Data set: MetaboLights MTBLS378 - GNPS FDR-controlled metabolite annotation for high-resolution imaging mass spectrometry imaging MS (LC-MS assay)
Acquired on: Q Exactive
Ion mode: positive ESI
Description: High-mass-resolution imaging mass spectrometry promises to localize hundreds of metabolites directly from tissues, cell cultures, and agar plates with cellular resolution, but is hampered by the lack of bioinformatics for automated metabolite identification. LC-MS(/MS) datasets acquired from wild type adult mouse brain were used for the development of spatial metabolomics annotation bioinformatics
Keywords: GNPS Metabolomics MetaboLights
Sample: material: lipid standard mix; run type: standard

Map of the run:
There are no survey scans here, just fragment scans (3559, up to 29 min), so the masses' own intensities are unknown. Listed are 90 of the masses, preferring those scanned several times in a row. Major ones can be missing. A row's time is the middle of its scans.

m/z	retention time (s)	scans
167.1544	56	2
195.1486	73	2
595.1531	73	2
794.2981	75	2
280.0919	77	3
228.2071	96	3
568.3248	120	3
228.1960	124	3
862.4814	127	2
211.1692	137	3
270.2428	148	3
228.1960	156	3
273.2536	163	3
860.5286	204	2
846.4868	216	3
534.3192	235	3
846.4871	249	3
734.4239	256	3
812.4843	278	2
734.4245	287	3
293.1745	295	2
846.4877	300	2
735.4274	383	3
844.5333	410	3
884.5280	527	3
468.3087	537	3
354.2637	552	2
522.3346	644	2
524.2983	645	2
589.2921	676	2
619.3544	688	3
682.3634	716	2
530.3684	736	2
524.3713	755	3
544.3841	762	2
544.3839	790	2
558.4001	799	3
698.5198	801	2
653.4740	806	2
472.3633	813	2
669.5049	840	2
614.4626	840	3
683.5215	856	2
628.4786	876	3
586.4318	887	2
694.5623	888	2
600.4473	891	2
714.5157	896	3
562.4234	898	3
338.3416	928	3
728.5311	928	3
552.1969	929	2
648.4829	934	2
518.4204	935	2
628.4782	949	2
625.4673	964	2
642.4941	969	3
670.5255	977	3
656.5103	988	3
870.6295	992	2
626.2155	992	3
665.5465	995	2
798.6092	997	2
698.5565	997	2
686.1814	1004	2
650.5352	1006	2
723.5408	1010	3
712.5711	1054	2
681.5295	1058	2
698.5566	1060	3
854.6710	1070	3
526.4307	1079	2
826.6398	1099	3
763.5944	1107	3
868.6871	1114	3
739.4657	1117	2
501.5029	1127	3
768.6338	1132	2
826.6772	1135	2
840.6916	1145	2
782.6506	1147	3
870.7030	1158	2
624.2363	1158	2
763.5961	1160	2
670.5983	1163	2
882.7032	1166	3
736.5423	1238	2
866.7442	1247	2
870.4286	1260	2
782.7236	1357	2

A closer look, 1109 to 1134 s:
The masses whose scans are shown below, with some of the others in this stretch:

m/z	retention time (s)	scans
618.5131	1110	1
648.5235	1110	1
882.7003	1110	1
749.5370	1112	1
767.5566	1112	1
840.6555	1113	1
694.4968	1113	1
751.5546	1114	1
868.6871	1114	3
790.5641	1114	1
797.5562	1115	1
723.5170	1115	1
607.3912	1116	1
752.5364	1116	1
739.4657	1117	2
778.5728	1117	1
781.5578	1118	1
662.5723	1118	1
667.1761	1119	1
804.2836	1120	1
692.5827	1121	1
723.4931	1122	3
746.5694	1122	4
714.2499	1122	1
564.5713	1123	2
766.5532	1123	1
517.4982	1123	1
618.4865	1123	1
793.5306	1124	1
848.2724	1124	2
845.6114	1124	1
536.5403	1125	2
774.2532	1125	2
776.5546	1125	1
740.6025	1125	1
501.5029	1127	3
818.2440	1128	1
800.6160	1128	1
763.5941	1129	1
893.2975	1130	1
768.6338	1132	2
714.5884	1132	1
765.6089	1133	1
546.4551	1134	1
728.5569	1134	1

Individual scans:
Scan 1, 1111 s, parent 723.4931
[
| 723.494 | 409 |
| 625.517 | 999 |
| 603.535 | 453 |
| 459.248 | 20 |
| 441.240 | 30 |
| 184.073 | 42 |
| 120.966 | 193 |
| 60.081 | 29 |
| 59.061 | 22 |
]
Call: C39H73NaO8P+; most likely C39H73O8P as [M+Na]+. No structure assigned. Class: Glycerophospholipids.
Peak assignments:
723.494 = C39H73NaO8P+ precursor
625.517 = C39H70NaO4+
603.535 = C37H72NaO4+

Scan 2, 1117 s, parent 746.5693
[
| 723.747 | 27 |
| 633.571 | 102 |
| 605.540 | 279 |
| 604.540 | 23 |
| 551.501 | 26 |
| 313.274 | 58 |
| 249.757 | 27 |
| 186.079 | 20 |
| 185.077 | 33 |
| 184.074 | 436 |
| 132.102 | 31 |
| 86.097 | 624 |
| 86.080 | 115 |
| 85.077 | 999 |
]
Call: Ion formula probably C41H81NO8P+. Class: Glycerophospholipids.
Peak assignments:
633.571 = C40H75NO4+•
605.540 = C38H71NO4+•
313.274 = C19H37O3+
86.097 = C5H12N+

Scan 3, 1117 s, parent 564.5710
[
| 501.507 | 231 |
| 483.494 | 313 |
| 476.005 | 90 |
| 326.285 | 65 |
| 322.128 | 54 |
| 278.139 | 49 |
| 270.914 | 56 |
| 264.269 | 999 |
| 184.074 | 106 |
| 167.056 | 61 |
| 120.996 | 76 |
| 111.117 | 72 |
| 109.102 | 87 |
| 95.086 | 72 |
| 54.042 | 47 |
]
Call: Ion formula probably C37H74NO2+.
Peak assignments:
483.494 = C35H63+
264.269 = C18H34N+
111.117 = C8H15+
109.102 = C8H13+
95.086 = C7H11+

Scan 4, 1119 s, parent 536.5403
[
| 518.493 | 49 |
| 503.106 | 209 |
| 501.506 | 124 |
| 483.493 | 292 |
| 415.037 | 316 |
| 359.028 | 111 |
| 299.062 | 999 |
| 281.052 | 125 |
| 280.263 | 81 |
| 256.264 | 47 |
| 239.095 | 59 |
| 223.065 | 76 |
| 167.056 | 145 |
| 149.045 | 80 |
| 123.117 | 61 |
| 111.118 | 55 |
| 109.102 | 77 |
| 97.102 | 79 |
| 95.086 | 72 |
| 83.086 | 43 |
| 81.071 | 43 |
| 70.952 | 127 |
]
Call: By mass alone: 149.045 C5H9O5+, 123.117 C9H15+, 111.118 C8H15+, 109.102 C8H13+, 97.102 C7H13+, 95.086 C7H11+. No formula scored well. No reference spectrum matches.

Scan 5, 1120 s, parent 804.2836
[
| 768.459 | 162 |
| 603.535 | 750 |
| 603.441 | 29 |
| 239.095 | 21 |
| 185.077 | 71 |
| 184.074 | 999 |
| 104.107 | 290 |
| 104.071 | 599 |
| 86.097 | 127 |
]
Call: By mass alone: 104.107 C5H14NO+, 104.071 C4H10NO2+, 86.097 C5H12N+. No formula scored well. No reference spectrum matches.

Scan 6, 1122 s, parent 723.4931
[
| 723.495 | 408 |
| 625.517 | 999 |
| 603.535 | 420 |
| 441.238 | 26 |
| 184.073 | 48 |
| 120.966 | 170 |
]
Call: C39H73NaO8P+; most likely C39H73O8P as [M+Na]+. No structure assigned. Class: Glycerophospholipids.
Peak assignments:
723.495 = C39H73NaO8P+ precursor
625.517 = C39H70NaO4+
603.535 = C37H72NaO4+

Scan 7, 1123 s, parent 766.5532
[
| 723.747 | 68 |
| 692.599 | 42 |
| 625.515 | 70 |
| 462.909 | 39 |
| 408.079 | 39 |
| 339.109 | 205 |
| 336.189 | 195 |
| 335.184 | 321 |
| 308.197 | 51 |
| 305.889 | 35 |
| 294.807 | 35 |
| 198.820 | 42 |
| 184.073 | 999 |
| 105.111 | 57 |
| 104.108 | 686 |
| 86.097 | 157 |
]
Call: Ion formula probably C42H82KNO6P+. This ion alone may not settle the call.
Peak assignments:
104.108 = C5H14NO+
86.097 = C5H12N+

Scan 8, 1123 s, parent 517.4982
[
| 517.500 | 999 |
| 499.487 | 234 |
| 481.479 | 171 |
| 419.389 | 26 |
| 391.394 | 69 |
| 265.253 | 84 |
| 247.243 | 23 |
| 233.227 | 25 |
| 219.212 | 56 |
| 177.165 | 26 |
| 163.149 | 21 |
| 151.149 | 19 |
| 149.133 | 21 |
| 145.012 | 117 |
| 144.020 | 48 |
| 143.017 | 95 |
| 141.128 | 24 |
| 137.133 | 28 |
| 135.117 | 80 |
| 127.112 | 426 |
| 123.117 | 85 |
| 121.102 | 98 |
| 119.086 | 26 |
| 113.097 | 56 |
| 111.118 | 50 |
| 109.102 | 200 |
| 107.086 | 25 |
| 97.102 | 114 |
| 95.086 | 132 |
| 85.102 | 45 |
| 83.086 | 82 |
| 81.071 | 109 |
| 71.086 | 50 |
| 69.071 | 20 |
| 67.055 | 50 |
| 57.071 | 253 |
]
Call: Ion formula probably C35H65O2+.
Peak assignments:
517.500 = C35H65O2+ precursor
499.487 = C35H63O+
481.479 = C35H61+
419.389 = C28H51O2+
391.394 = C27H51O+
265.253 = C18H33O+
247.243 = C18H31+
233.227 = C17H29+
219.212 = C16H27+
177.165 = C13H21+
163.149 = C12H19+
151.149 = C11H19+
149.133 = C11H17+
141.128 = C9H17O+
137.133 = C10H17+
135.117 = C10H15+
127.112 = C8H15O+
123.117 = C9H15+
121.102 = C9H13+
119.086 = C9H11+
113.097 = C7H13O+
111.118 = C8H15+
109.102 = C8H13+
107.086 = C8H11+
97.102 = C7H13+
95.086 = C7H11+
85.102 = C6H13+
83.086 = C6H11+
81.071 = C6H9+
71.086 = C5H11+
69.071 = C5H9+
67.055 = C5H7+
57.071 = C4H9+

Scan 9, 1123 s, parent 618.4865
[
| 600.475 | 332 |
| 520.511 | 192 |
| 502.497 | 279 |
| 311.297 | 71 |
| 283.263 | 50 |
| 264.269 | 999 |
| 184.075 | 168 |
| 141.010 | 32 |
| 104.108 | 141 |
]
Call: Probably CerP 34:1;O2, C34H68NO6P, as [M+H]+.
Peak assignments:
600.475 = C34H67NO5P+
520.511 = C34H66NO2+
283.263 = C18H35O2+
264.269 = C18H34N+
104.108 = C5H14NO+

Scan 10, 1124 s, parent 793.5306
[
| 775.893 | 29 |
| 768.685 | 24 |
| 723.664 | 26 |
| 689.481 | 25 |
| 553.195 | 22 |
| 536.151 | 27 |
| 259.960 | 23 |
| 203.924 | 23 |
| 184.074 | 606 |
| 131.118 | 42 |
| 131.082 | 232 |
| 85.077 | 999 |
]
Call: By mass alone: 131.082 C5H11N2O2+, 85.077 C4H9N2+. No formula scored well. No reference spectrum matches.

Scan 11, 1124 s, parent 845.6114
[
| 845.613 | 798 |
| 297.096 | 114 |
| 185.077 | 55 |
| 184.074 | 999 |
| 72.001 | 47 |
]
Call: Probably PS 40:2, C46H86NO10P, as [M+H]+. The selected precursor is its M+1 isotope peak.

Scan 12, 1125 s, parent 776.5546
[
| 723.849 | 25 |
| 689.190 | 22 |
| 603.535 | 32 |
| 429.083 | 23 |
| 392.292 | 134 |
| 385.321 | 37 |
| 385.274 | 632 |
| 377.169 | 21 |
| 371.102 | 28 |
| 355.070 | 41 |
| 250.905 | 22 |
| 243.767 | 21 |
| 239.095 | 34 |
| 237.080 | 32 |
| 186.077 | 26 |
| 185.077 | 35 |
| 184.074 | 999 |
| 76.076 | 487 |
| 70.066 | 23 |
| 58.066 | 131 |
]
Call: Ion formula C45H79NO7P+; adduct and structure open. Class: Glycerophospholipids.
Peak assignments:
392.292 = C20H43NO4P+
385.274 = C25H37O3+
76.076 = C3H10NO+
58.066 = C3H8N+

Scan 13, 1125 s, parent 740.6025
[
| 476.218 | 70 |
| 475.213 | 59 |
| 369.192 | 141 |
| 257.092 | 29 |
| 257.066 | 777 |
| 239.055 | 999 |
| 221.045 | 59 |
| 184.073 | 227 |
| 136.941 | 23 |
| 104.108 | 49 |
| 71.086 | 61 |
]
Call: Ion formula probably C43H82NO8+.
Peak assignments:
369.192 = C19H29O7+
257.066 = C11H13O7+
239.055 = C11H11O6+
221.045 = C11H9O5+
71.086 = C5H11+

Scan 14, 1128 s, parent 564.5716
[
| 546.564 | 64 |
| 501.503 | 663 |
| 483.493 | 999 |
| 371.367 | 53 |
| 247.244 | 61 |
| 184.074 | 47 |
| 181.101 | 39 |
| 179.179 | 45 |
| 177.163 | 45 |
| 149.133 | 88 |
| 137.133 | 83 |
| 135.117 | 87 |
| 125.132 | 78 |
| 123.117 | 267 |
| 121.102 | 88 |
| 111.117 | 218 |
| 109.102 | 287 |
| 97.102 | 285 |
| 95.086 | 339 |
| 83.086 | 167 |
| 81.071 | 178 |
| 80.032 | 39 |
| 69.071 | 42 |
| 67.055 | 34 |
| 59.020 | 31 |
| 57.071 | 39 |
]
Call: Ion formula probably C37H74NO2+.
Peak assignments:
546.564 = C37H72NO+
501.503 = C35H65O+
483.493 = C35H63+
247.244 = C18H31+
177.163 = C13H21+
149.133 = C11H17+
137.133 = C10H17+
135.117 = C10H15+
125.132 = C9H17+
123.117 = C9H15+
121.102 = C9H13+
111.117 = C8H15+
109.102 = C8H13+
97.102 = C7H13+
95.086 = C7H11+
83.086 = C6H11+
81.071 = C6H9+
69.071 = C5H9+

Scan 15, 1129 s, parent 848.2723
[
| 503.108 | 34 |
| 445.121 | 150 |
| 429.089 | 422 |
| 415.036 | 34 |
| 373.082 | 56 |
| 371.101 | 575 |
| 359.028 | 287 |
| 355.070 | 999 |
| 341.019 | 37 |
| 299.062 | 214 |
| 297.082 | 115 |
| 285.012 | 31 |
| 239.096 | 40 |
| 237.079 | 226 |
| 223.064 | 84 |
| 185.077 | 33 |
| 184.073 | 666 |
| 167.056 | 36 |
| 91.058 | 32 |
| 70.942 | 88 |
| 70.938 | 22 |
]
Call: Likely siloxane background ion.

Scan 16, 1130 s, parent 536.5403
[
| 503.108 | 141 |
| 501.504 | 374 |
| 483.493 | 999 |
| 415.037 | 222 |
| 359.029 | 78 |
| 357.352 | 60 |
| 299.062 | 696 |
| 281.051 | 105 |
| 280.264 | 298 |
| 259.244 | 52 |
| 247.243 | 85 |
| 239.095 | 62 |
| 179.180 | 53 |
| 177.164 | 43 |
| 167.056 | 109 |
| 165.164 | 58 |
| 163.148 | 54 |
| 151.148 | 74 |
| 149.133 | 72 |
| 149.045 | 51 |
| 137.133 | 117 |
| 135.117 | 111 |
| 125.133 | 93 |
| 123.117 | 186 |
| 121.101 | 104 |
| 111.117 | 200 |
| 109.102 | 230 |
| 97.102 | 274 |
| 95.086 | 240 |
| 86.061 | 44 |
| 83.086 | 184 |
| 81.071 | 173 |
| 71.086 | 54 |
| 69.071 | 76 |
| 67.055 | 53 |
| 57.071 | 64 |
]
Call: Mass differences fit H2O + NH3 to 501.504. By mass alone: 165.164 C12H21+, 163.148 C12H19+, 151.148 C11H19+, 149.133 C11H17+, 137.133 C10H17+, 135.117 C10H15+, 125.133 C9H17+, 123.117 C9H15+, 121.101 C9H13+, 111.117 C8H15+, 109.102 C8H13+, 97.102 C7H13+, 95.086 C7H11+, 83.086 C6H11+, 81.071 C6H9+, 71.086 C5H11+. No formula scored well. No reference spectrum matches.

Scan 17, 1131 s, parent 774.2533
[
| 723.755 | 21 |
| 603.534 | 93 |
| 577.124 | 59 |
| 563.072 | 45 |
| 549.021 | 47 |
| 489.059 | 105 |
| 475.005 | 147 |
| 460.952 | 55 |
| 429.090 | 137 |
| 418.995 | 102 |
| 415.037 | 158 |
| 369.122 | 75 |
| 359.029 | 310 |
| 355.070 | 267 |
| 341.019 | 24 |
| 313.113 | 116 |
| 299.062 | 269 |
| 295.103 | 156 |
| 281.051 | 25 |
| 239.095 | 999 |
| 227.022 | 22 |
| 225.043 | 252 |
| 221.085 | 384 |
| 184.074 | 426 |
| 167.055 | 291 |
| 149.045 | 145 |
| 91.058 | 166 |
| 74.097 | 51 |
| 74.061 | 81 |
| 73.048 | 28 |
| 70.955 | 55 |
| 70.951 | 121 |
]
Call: Likely siloxane background ion.

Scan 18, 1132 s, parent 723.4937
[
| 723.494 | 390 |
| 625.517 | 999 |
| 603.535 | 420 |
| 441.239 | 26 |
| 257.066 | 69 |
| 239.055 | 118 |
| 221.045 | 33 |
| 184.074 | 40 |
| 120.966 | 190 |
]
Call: C39H73NaO8P+; most likely C39H73O8P as [M+Na]+. No structure assigned. Class: Glycerophospholipids.
Peak assignments:
723.494 = C39H73NaO8P+ precursor
625.517 = C39H70NaO4+
603.535 = C37H72NaO4+

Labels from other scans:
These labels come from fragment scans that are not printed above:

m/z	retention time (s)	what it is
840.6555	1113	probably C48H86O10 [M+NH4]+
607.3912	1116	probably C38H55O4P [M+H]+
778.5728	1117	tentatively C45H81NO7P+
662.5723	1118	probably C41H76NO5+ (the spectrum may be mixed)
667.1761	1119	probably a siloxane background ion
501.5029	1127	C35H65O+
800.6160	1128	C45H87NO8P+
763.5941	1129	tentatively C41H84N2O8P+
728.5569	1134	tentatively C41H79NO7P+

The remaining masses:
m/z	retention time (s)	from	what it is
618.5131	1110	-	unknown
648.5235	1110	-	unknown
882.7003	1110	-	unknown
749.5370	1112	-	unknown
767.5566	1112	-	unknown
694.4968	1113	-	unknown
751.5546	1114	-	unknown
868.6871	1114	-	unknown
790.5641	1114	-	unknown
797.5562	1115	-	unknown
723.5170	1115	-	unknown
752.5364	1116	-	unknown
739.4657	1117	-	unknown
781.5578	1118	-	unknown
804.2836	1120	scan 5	unknown
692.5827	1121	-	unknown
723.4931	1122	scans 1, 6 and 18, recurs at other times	probably C39H73O8P [M+Na]+ (perhaps background, or a peak's tail)
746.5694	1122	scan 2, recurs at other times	tentatively C41H81NO8P+ (perhaps background, or a peak's tail)
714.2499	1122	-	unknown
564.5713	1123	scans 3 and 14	tentatively C37H74NO2+
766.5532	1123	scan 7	tentatively C42H82KNO6P+
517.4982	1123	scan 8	tentatively C35H65O2+
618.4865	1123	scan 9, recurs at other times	likely CerP 34:1;O2, C34H68NO6P [M+H]+ (perhaps background, or a peak's tail)
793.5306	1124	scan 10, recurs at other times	unknown (perhaps background, or a peak's tail)
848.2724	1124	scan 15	probably a siloxane background ion
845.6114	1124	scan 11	perhaps an isotope peak of C46H87NO10P+
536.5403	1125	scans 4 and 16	unknown
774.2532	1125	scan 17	probably a siloxane background ion
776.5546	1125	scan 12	C45H79NO7P+
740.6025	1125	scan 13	tentatively C43H82NO8+
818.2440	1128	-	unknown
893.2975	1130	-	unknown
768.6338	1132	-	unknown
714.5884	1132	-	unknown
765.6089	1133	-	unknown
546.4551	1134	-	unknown